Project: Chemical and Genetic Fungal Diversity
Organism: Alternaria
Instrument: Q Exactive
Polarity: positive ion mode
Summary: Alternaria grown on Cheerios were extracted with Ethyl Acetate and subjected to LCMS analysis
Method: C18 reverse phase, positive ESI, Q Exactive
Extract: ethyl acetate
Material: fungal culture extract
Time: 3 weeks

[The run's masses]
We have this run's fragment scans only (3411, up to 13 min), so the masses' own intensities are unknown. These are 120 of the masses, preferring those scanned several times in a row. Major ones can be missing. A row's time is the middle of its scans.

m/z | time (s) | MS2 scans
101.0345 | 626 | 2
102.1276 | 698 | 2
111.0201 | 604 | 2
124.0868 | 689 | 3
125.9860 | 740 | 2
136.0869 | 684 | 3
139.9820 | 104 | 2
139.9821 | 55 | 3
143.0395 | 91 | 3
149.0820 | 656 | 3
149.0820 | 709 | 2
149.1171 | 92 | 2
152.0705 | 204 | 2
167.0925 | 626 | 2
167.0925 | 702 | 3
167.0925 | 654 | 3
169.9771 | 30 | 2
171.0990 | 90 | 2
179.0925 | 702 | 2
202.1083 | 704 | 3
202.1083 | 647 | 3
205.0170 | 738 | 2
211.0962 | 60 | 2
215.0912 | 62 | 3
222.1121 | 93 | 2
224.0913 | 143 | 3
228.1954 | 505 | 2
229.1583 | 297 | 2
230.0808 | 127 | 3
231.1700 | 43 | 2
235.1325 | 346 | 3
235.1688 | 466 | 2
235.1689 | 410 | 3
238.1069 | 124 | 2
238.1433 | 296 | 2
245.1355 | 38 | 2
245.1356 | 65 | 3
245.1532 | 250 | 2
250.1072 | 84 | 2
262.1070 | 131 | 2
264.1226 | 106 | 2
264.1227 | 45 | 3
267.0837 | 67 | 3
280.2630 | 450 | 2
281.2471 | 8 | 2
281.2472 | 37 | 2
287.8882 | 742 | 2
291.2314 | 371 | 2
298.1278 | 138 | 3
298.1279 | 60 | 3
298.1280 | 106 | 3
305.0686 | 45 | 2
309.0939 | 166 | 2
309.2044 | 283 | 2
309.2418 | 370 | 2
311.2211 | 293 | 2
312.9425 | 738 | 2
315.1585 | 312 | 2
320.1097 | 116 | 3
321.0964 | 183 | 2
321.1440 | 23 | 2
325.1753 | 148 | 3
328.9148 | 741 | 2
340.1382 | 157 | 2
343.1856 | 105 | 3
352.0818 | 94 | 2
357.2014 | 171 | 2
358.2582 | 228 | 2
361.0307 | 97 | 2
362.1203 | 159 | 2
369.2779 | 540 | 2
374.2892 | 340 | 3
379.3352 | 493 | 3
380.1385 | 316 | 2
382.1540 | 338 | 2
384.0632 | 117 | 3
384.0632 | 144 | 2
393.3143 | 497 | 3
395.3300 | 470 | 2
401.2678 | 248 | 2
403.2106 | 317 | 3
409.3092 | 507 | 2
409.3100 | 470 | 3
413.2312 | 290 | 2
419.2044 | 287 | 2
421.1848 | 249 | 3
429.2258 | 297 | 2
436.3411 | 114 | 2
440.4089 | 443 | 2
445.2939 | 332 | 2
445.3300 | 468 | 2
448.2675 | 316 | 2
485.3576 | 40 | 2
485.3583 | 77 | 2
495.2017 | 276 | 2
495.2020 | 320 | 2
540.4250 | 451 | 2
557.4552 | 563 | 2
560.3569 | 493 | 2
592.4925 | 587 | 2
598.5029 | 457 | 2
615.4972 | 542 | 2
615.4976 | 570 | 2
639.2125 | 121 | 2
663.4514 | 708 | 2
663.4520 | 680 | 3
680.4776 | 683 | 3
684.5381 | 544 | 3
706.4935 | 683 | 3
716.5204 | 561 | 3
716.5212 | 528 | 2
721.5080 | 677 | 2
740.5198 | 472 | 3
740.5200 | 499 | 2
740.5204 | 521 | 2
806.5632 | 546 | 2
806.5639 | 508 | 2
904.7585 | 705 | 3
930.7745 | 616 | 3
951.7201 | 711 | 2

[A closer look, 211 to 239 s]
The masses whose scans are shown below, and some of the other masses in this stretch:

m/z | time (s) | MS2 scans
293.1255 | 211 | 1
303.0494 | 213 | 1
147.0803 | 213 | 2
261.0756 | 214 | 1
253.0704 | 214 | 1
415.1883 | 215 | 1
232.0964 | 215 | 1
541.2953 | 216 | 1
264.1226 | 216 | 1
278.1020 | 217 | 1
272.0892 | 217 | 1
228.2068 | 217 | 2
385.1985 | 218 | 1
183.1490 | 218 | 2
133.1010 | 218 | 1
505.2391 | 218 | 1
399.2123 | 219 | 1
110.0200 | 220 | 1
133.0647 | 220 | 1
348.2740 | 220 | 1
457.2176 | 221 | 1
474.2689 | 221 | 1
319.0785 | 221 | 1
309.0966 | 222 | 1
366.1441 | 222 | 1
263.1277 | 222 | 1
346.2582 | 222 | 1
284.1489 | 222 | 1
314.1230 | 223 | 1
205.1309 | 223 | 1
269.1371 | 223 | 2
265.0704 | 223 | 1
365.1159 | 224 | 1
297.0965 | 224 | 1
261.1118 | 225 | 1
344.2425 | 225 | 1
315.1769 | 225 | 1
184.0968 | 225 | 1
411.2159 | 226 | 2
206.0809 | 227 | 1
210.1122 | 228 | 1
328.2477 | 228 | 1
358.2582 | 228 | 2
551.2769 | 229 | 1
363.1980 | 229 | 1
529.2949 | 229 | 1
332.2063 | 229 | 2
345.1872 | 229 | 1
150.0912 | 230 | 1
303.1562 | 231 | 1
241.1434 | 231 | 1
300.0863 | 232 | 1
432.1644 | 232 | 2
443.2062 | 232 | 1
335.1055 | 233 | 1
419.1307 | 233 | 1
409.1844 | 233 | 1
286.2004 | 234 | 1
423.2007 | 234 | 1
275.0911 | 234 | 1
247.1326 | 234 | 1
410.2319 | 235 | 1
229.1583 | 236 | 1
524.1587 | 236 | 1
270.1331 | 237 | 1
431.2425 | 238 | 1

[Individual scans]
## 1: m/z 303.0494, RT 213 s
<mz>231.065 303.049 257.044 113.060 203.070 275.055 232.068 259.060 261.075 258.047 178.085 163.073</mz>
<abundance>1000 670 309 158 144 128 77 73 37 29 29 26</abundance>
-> The ion is C15H11O7+. Estimated probability 1.00.
Assigned peaks:
- 303.049: precursor
- 275.055: C14H11O6+ (CO lost)
- 259.060: C14H11O5+ (CO2 lost)
- 257.044: C14H9O5+ (CH2O2 lost)
- 231.065: C13H11O4+ (C2O3 lost)
- 203.070: C12H11O3+ (C3O4 lost)

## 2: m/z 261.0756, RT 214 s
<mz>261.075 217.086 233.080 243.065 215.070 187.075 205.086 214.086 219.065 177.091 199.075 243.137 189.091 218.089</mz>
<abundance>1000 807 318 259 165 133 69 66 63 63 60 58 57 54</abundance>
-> The ion is C14H13O5+. Estimated probability 1.00.
Assigned peaks:
- 261.075: precursor
- 243.065: C14H11O4+ (H2O lost)
- 233.080: C13H13O4+ (CO lost)
- 219.065: C12H11O4+ (C2H2O lost)
- 217.086: C13H13O3+ (CO2 lost)
- 215.070: C13H11O3+ (CH2O2 lost)
- 205.086: C12H13O3+ (C2O2 lost)
- 199.075: C13H11O2+ (CH2O3 lost)
- 189.091: C12H13O2+ (C2O3 lost)
- 187.075: C12H11O2+ (C2H2O3 lost)
- 177.091: C11H13O2+ (C3O3 lost)

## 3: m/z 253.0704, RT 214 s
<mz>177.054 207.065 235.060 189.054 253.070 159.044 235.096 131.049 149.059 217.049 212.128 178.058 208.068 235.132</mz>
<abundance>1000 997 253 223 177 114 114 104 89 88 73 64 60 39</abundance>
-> Likely formula C12H12O6 ([M+H]+, ion C12H13O6+). Estimated probability 0.93.
Assigned peaks:
- 253.070: precursor
- 235.060: C12H11O5+ (H2O lost)
- 217.049: C12H9O4+ (2 H2O lost)
- 207.065: C11H11O4+ (CH2O2 lost)
- 189.054: C11H9O3+ (CH2O2 + H2O lost)
- 177.054: C10H9O3+ (C2H4O3 lost)
- 159.044: C10H7O2+ (C2H6O4 lost)
- 149.059: C9H9O2+
- 131.049: C9H7O+

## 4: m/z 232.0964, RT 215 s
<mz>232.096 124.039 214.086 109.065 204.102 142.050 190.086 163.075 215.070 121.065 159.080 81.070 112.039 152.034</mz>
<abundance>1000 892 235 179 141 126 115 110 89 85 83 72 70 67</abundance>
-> The ion is C13H14NO3+. Estimated probability 0.99.
Assigned peaks:
- 232.096: precursor
- 215.070: C13H11O3+ (NH3 lost)
- 214.086: C13H12NO2+ (H2O lost)
- 204.102: C12H14NO2+ (CO lost)
- 190.086: C11H12NO2+ (C2H2O lost)
- 163.075: C10H11O2+ (C3H3NO lost)
- 159.080: C11H11O+ (C2H3NO2 lost)
- 152.034: C7H6NO3+ (C6H8 lost)
- 142.050: C6H8NO3+ (C7H6 lost)
- 124.039: C6H6NO2+
- 121.065: C8H9O+
- 112.039: C5H6NO2+
- 109.065: C7H9O+
- 81.070: C6H9+

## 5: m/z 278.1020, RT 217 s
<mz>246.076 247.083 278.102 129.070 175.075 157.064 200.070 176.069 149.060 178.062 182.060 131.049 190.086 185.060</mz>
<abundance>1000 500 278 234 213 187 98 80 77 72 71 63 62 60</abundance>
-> The ion is C14H16NO5+. Estimated probability 0.96.
Assigned peaks:
- 278.102: precursor
- 247.083: C13H13NO4+•
- 246.076: C13H12NO4+ (CH4O lost)
- 200.070: C12H10NO2+ (C2H6O3 lost)
- 190.086: C11H12NO2+ (C3H4O3 lost)
- 185.060: C12H9O2+ (C2H7NO3 lost)
- 182.060: C12H8NO+
- 176.069: C10H10NO2+
- 175.075: C11H11O2+
- 157.064: C11H9O+
- 149.060: C9H9O2+
- 131.049: C9H7O+
- 129.070: C10H9+

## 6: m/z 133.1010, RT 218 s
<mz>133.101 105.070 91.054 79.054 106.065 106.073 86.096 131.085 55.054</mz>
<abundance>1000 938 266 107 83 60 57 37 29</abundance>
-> The ion is C10H13+. Estimated probability 1.00.
Assigned peaks:
- 133.101: precursor
- 105.070: C8H9+ (C2H4 lost)
- 91.054: C7H7+ (C3H6 lost)
- 79.054: C6H7+ (C4H6 lost)

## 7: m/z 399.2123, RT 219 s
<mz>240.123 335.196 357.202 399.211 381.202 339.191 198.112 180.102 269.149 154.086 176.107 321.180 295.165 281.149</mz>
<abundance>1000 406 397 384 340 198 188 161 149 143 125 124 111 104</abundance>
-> Likely formula C19H30N2O7 ([M+H]+, ion C19H31N2O7+). Estimated probability 0.89.
Assigned peaks:
- 399.211: precursor
- 381.202: C19H29N2O6+ (H2O lost)
- 357.202: C17H29N2O6+ (C2H2O lost)
- 339.191: C17H27N2O5+ (C2H4O2 lost)
- 335.196: C18H27N2O4+ (CH2O2 + H2O lost)
- 321.180: C17H25N2O4+ (C2H6O3 lost)
- 295.165: C15H23N2O4+
- 281.149: C14H21N2O4+
- 269.149: C13H21N2O4+
- 240.123: C12H18NO4+
- 198.112: C10H16NO3+
- 180.102: C10H14NO2+
- 176.107: C11H14NO+
- 154.086: C8H12NO2+

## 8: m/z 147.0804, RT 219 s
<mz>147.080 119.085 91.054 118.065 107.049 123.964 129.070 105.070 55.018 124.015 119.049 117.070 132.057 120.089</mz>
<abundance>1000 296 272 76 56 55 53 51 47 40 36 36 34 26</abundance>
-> The ion is C10H11O+. Estimated probability 1.00.
Assigned peaks:
- 147.080: precursor
- 132.057: C9H8O+•
- 129.070: C10H9+ (H2O lost)
- 119.085: C9H11+ (CO lost)
- 119.049: C8H7O+ (C2H4 lost)
- 117.070: C9H9+ (CH2O lost)
- 107.049: C7H7O+ (C3H4 lost)
- 105.070: C8H9+ (C2H2O lost)
- 91.054: C7H7+ (C3H4O lost)
- 55.018: C3H3O+ (C7H8 lost)

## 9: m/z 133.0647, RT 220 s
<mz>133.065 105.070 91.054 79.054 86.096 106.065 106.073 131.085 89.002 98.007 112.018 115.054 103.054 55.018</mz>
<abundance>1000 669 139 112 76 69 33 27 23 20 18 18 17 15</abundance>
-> Precursor loses CO to 105.070, C2H2O to 91.054. Fragments with one fitting formula: 105.070 C8H9+, 91.054 C7H7+, 86.096 C5H12N+, 79.054 C6H7+.

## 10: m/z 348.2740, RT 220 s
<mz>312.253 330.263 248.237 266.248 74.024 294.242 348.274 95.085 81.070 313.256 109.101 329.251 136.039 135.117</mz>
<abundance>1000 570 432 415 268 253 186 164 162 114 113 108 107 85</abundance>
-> Likely formula C18H37NO5 ([M+H]+, ion C18H38NO5+). Estimated probability 1.00.
Assigned peaks:
- 348.274: precursor
- 330.263: C18H36NO4+ (H2O lost)
- 312.253: C18H34NO3+ (2 H2O lost)
- 294.242: C18H32NO2+ (3 H2O lost)
- 266.248: C17H32NO+
- 248.237: C17H30N+
- 135.117: C10H15+
- 109.101: C8H13+
- 95.085: C7H11+
- 81.070: C6H9+
- 74.024: C2H4NO2+

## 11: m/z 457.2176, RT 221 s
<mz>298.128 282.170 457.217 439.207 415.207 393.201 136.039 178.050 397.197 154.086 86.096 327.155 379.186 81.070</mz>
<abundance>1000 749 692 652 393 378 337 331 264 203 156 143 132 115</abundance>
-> Likely formula C21H32N2O9 ([M+H]+, ion C21H33N2O9+). Estimated probability 0.94. Likely class: Carboxylic acids and derivatives.
Assigned peaks:
- 457.217: precursor
- 439.207: C21H31N2O8+ (H2O lost)
- 415.207: C19H31N2O8+ (C2H2O lost)
- 397.197: C19H29N2O7+ (C2H4O2 lost)
- 393.201: C20H29N2O6+ (CH2O2 + H2O lost)
- 379.186: C19H27N2O6+ (C2H6O3 lost)
- 327.155: C15H23N2O6+
- 298.128: C14H20NO6+
- 282.170: C15H24NO4+
- 178.050: C9H8NO3+
- 154.086: C8H12NO2+
- 136.039: C7H6NO2+
- 86.096: C5H12N+
- 81.070: C6H9+

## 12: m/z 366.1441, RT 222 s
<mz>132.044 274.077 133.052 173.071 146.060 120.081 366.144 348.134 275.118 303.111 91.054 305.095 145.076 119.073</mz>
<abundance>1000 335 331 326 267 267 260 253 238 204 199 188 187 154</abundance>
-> Likely formula C20H19N3O4 ([M+H]+, ion C20H20N3O4+). Estimated probability 0.98. Likely class: Carboxylic acids and derivatives.
Possible structures for C20H19N3O4 [M+H]+ (probability):
- Raistrickindole A, O=C1C(Cc2ccccc2)N=C(O)C2CC3(O)c4ccccc4NC3ON12, p=0.29
- 2R, 3R-dioxeto-Cyclo-(L-Trp-Phe), O=C1NC(CC23OOC2Nc2ccccc23)C(=O)NC1Cc1ccccc1, p=0.09
- something else, p=0.62
Assigned peaks:
- 366.144: precursor
- 348.134: C20H18N3O3+ (H2O lost)
- 275.118: C18H15N2O+ (C2H5NO3 lost)
- 173.071: C10H9N2O+
- 146.060: C9H8NO+
- 145.076: C9H9N2+
- 133.052: C8H7NO+•
- 132.044: C8H6NO+
- 120.081: C8H10N+
- 119.073: C8H9N+•
- 91.054: C7H7+

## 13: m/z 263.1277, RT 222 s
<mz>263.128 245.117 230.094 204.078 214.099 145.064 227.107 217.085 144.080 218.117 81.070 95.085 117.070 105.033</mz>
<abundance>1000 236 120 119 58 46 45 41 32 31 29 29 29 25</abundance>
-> The ion is C15H19O4+. Estimated probability 0.99.
Assigned peaks:
- 263.128: precursor
- 245.117: C15H17O3+ (H2O lost)
- 230.094: C14H14O3+•
- 227.107: C15H15O2+ (2 H2O lost)
- 217.085: C13H13O3+ (C2H6O lost)
- 214.099: C14H14O2+•
- 204.078: C12H12O3+•
- 145.064: C10H9O+
- 117.070: C9H9+
- 105.033: C7H5O+
- 95.085: C7H11+
- 81.070: C6H9+

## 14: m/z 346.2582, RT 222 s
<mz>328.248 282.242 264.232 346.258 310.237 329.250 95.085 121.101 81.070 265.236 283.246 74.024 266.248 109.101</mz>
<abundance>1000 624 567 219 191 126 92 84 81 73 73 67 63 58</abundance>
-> Likely formula C18H35NO5 ([M+H]+, ion C18H36NO5+). Estimated probability 0.98.
Assigned peaks:
- 346.258: precursor
- 328.248: C18H34NO4+ (H2O lost)
- 310.237: C18H32NO3+ (2 H2O lost)
- 282.242: C17H32NO2+ (CH2O2 + H2O lost)
- 266.248: C17H32NO+ (CH4O4 lost)
- 264.232: C17H30NO+
- 109.101: C8H13+
- 95.085: C7H11+
- 81.070: C6H9+
- 74.024: C2H4NO2+

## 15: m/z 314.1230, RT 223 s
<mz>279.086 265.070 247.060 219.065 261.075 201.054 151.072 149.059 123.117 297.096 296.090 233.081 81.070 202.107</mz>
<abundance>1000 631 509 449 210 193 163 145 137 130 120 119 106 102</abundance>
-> Likely formula C14H16O7 ([M+NH4]+, ion C14H20NO7+). Estimated probability 0.99.
Assigned peaks:
- 297.096: C14H17O7+ (NH3 lost)
- 279.086: C14H15O6+ (H2O + NH3 lost)
- 265.070: C13H13O6+
- 261.075: C14H13O5+ (2 H2O + NH3 lost)
- 247.060: C13H11O5+
- 233.081: C13H13O4+
- 219.065: C12H11O4+
- 202.107: C9H16NO4+
- 201.054: C12H9O3+
- 149.059: C9H9O2+
- 123.117: C9H15+
- 81.070: C6H9+

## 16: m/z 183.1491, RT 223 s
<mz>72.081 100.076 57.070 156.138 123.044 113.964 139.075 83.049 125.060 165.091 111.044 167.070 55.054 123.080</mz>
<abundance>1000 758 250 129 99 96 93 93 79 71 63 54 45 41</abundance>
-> The ion is C10H19N2O+. Estimated probability 1.00.
Assigned peaks:
- 156.138: C9H18NO+ (HCN lost)
- 123.080: C8H11O+ (C2H8N2 lost)
- 100.076: C5H10NO+ (C5H9N lost)
- 83.049: C5H7O+
- 72.081: C4H10N+
- 57.070: C4H9+
- 55.054: C4H7+

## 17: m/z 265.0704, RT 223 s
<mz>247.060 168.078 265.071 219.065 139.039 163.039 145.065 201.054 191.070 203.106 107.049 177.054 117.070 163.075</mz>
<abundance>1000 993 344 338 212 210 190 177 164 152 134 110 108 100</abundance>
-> The ion is C13H13O6+. Estimated probability 1.00.
Assigned peaks:
- 265.071: precursor
- 247.060: C13H11O5+ (H2O lost)
- 219.065: C12H11O4+ (CH2O2 lost)
- 201.054: C12H9O3+ (CH2O2 + H2O lost)
- 191.070: C11H11O3+ (C2H2O3 lost)
- 177.054: C10H9O3+ (C3H4O3 lost)
- 163.075: C10H11O2+
- 163.039: C9H7O3+
- 145.065: C10H9O+
- 139.039: C7H7O3+
- 117.070: C9H9+
- 107.049: C7H7O+

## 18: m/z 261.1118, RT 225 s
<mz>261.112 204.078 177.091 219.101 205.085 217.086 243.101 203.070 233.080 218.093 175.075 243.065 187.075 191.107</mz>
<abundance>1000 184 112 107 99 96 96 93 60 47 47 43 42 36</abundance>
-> The ion is C15H17O4+. Estimated probability 1.00.
Assigned peaks:
- 261.112: precursor
- 243.101: C15H15O3+ (H2O lost)
- 233.080: C13H13O4+ (C2H4 lost)
- 219.101: C13H15O3+ (C2H2O lost)
- 218.093: C13H14O3+•
- 217.086: C13H13O3+ (C2H4O lost)
- 205.085: C12H13O3+ (C3H4O lost)
- 204.078: C12H12O3+•
- 203.070: C12H11O3+ (C3H6O lost)
- 191.107: C12H15O2+ (C3H2O2 lost)
- 187.075: C12H11O2+ (C3H6O2 lost)
- 177.091: C11H13O2+ (C4H4O2 lost)
- 175.075: C11H11O2+ (C4H6O2 lost)

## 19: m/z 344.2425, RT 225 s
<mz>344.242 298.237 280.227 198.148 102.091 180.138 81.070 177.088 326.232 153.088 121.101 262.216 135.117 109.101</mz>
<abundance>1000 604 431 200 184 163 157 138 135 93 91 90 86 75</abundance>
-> Likely formula C18H33NO5 ([M+H]+, ion C18H34NO5+). Estimated probability 0.93.
Assigned peaks:
- 344.242: precursor
- 326.232: C18H32NO4+ (H2O lost)
- 298.237: C17H32NO3+ (CH2O2 lost)
- 280.227: C17H30NO2+ (CH2O2 + H2O lost)
- 262.216: C17H28NO+
- 198.148: C11H20NO2+
- 180.138: C11H18NO+
- 135.117: C10H15+
- 109.101: C8H13+
- 102.091: C5H12NO+
- 81.070: C6H9+

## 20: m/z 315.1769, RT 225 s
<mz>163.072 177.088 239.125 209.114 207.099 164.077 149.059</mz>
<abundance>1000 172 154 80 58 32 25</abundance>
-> The ion is C12H23N6O4+. Another ion of the same compound would help confirm this. Estimated probability 0.94.
Assigned peaks:
- 239.125: C9H15N6O2+ (C3H8O2 lost)
- 209.114: C8H13N6O+
- 163.072: C6H7N6+

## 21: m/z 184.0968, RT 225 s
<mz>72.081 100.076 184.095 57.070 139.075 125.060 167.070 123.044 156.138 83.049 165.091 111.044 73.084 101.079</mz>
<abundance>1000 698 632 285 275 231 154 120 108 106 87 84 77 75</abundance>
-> Likely formula C9H13NO3 ([M+H]+, ion C9H14NO3+). Estimated probability 0.85.
Possible structures for C9H13NO3 [M+H]+ (probability):
- 3-Aipta, CC(=O)C1=C(O)C(C(C)C)NC1=O, p=0.25
- 5-ethyl-3-(1-hydroxyethylidene)piperidine-2,4-dione, CCC1CNC(=O)C(=C(C)O)C1=O, p=0.09
- something else, p=0.66
Assigned peaks:
- 184.095: precursor
- 167.070: C9H11O3+ (NH3 lost)
- 139.075: C8H11O2+ (CH3NO lost)
- 125.060: C7H9O2+ (C2H5NO lost)
- 123.044: C7H7O2+ (C2H7NO lost)
- 111.044: C6H7O2+ (C3H7NO lost)
- 100.076: C5H10NO+ (C4H4O2 lost)
- 83.049: C5H7O+
- 72.081: C4H10N+
- 57.070: C4H9+

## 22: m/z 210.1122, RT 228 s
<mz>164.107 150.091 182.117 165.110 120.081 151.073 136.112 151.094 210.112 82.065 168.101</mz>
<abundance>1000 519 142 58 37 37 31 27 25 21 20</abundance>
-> The ion is C11H16NO3+. Estimated probability 1.00.
Assigned peaks:
- 210.112: precursor
- 182.117: C10H16NO2+ (CO lost)
- 164.107: C10H14NO+ (CH2O2 lost)
- 150.091: C9H12NO+ (C2H4O2 lost)

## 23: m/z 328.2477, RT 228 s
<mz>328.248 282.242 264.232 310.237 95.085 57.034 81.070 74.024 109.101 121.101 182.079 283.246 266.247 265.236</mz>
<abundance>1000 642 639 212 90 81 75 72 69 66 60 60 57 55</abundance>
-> The ion is C18H34NO4+. Estimated probability 1.00.
Possible structures for C18H33NO4 [M+H]+ (probability):
- NC(CCCCCCC=CCCCCCCCC(=O)O)C(=O)O (in silico), p=0.14
- something else, p=0.86
Assigned peaks:
- 328.248: precursor
- 310.237: C18H32NO3+ (H2O lost)
- 282.242: C17H32NO2+ (CH2O2 lost)
- 266.247: C17H32NO+ (CH2O3 lost)
- 264.232: C17H30NO+ (CH2O2 + H2O lost)
- 109.101: C8H13+
- 95.085: C7H11+
- 81.070: C6H9+
- 74.024: C2H4NO2+
- 57.034: C3H5O+

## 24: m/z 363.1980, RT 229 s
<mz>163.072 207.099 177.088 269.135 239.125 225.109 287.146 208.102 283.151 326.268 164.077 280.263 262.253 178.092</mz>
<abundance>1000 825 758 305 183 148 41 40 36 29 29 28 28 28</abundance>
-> Likely formula C13H26N6O6 ([M+H]+, ion C13H27N6O6+). Estimated probability 0.94. Likely class: Organonitrogen compounds.
Possible structures for C13H26N6O6 [M+H]+ (probability):
- COCN(CO)c1nc(N(CO)COC)nc(N(COC)COC)n1, p=0.46
- COCN(COC)c1nc(N(CO)CO)nc(N(COC)COC)n1, p=0.23
- something else, p=0.31
Assigned peaks:
- 287.146: C10H19N6O4+ (C3H8O2 lost)
- 269.135: C10H17N6O3+
- 177.088: C7H9N6+
- 163.072: C6H7N6+

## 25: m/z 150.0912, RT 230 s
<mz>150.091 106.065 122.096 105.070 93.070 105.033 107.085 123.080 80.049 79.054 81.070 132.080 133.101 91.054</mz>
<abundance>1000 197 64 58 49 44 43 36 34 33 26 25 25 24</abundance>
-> The ion is C9H12NO+. Estimated probability 0.99.
Assigned peaks:
- 150.091: precursor
- 132.080: C9H10N+ (H2O lost)
- 123.080: C8H11O+ (HCN lost)
- 122.096: C8H12N+ (CO lost)
- 107.085: C8H11+ (HNCO lost)
- 106.065: C7H8N+ (C2H4O lost)
- 105.070: C8H9+ (CH3NO lost)
- 105.033: C7H5O+ (C2H7N lost)
- 93.070: C7H9+ (C2H3NO lost)
- 91.054: C7H7+ (C2H5NO lost)
- 81.070: C6H9+ (C3H3NO lost)
- 80.049: C5H6N+ (C4H6O lost)
- 79.054: C6H7+ (C3H5NO lost)

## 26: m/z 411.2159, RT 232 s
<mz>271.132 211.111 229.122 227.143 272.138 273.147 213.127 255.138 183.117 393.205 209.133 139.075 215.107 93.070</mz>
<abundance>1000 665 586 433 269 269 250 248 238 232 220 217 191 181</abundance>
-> The ion is C25H31O5+. Estimated probability 1.00.
Assigned peaks:
- 393.205: C25H29O4+ (H2O lost)
- 271.132: C17H19O3+
- 255.138: C17H19O2+
- 229.122: C15H17O2+
- 227.143: C16H19O+
- 215.107: C14H15O2+
- 213.127: C15H17O+
- 211.111: C15H15O+
- 209.133: C16H17+
- 183.117: C14H15+
- 139.075: C8H11O2+
- 93.070: C7H9+

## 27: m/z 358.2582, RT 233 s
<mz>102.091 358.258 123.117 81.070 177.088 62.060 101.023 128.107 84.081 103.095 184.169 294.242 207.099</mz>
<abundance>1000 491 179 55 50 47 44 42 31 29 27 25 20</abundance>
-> Ion formula probably C19H36NO5+. Estimated probability 0.61.
Possible structures for C19H35NO5 [M+H]+ (probability):
- CCCCOC(=O)CCC(=O)OC1CC(C)(C)N(CCO)C(C)(C)C1 (in silico), p=0.12
- something else, p=0.88
Assigned peaks:
- 358.258: precursor
- 128.107: C7H14NO+
- 123.117: C9H15+
- 102.091: C5H12NO+
- 101.023: C4H5O3+
- 81.070: C6H9+
- 62.060: C2H8NO+

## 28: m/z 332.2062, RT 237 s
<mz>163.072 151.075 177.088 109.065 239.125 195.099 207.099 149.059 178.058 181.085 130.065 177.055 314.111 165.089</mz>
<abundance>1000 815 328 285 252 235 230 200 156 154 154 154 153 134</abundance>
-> The ion is C16H30NO6+. This scan alone may not settle the call.

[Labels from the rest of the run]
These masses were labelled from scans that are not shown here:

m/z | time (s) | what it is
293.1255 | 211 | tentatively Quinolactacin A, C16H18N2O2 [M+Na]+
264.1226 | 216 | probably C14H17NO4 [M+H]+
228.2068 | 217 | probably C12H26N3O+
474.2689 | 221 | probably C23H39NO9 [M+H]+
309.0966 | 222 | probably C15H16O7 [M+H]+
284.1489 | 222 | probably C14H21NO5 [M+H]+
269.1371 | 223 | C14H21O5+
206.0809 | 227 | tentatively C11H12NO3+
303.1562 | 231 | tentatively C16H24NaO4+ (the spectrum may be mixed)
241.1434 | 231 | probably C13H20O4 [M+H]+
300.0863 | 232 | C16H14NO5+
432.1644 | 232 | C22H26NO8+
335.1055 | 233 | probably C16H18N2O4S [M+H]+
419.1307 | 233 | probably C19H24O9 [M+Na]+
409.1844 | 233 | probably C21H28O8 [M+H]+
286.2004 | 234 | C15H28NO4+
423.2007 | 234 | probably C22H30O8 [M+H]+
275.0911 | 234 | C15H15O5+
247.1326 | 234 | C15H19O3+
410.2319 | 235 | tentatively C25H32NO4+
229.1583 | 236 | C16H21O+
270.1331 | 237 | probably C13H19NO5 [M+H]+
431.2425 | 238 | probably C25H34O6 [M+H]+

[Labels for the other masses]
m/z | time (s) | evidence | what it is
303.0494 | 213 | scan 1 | C15H11O7+
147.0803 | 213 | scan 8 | C10H11O+
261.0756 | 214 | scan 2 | C14H13O5+
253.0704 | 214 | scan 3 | probably C12H12O6 [M+H]+
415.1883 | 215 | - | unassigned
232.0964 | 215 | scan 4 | C13H14NO3+
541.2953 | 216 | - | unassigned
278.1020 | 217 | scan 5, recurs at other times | C14H16NO5+ (perhaps background, or a peak's tail)
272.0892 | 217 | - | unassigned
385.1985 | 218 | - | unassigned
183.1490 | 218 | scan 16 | C10H19N2O+
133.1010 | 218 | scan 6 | C10H13+
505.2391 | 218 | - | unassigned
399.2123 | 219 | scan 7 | probably C19H30N2O7 [M+H]+
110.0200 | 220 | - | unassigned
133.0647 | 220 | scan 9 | unassigned
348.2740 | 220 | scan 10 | probably C18H37NO5 [M+H]+
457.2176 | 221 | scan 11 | probably C21H32N2O9 [M+H]+
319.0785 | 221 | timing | probably [M+Na]+ of the molecule that gives 314.1230 (C14H16O7)
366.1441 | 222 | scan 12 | probably C20H19N3O4 [M+H]+
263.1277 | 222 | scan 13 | C15H19O4+
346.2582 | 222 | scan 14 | probably C18H35NO5 [M+H]+
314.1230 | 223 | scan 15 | probably C14H16O7 [M+NH4]+
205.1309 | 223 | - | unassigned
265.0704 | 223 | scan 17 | C13H13O6+
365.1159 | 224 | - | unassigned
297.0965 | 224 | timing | probably [M+H]+ of the molecule that gives 314.1230 (C14H16O7)
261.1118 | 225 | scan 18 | C15H17O4+
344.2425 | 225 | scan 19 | probably C18H33NO5 [M+H]+
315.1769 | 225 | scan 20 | probably C12H23N6O4+
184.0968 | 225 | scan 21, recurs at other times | probably C9H13NO3 [M+H]+ (perhaps background, or a peak's tail)
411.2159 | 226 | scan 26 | C25H31O5+
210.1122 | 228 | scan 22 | C11H16NO3+
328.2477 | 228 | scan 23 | C18H34NO4+
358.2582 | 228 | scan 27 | tentatively C19H36NO5+
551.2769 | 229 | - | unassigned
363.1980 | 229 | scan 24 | probably C13H26N6O6 [M+H]+
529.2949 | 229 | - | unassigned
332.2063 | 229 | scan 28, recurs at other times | probably C16H30NO6+ (perhaps background, or a peak's tail)
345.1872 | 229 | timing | probably [M+H-H2O]+ of the molecule that gives 363.1980 (C13H26N6O6)
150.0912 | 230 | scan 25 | C9H12NO+
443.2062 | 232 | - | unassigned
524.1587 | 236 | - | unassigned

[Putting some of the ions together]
- At 223 s, 3 masses probably come from one molecule, C14H16O7: 314.1230 [M+NH4]+, 297.0965 [M+H]+ and 319.0785 [M+Na]+.
- At 229 s, 2 masses probably come from one molecule, C13H26N6O6: 363.1980 [M+H]+ and 345.1872 [M+H-H2O]+.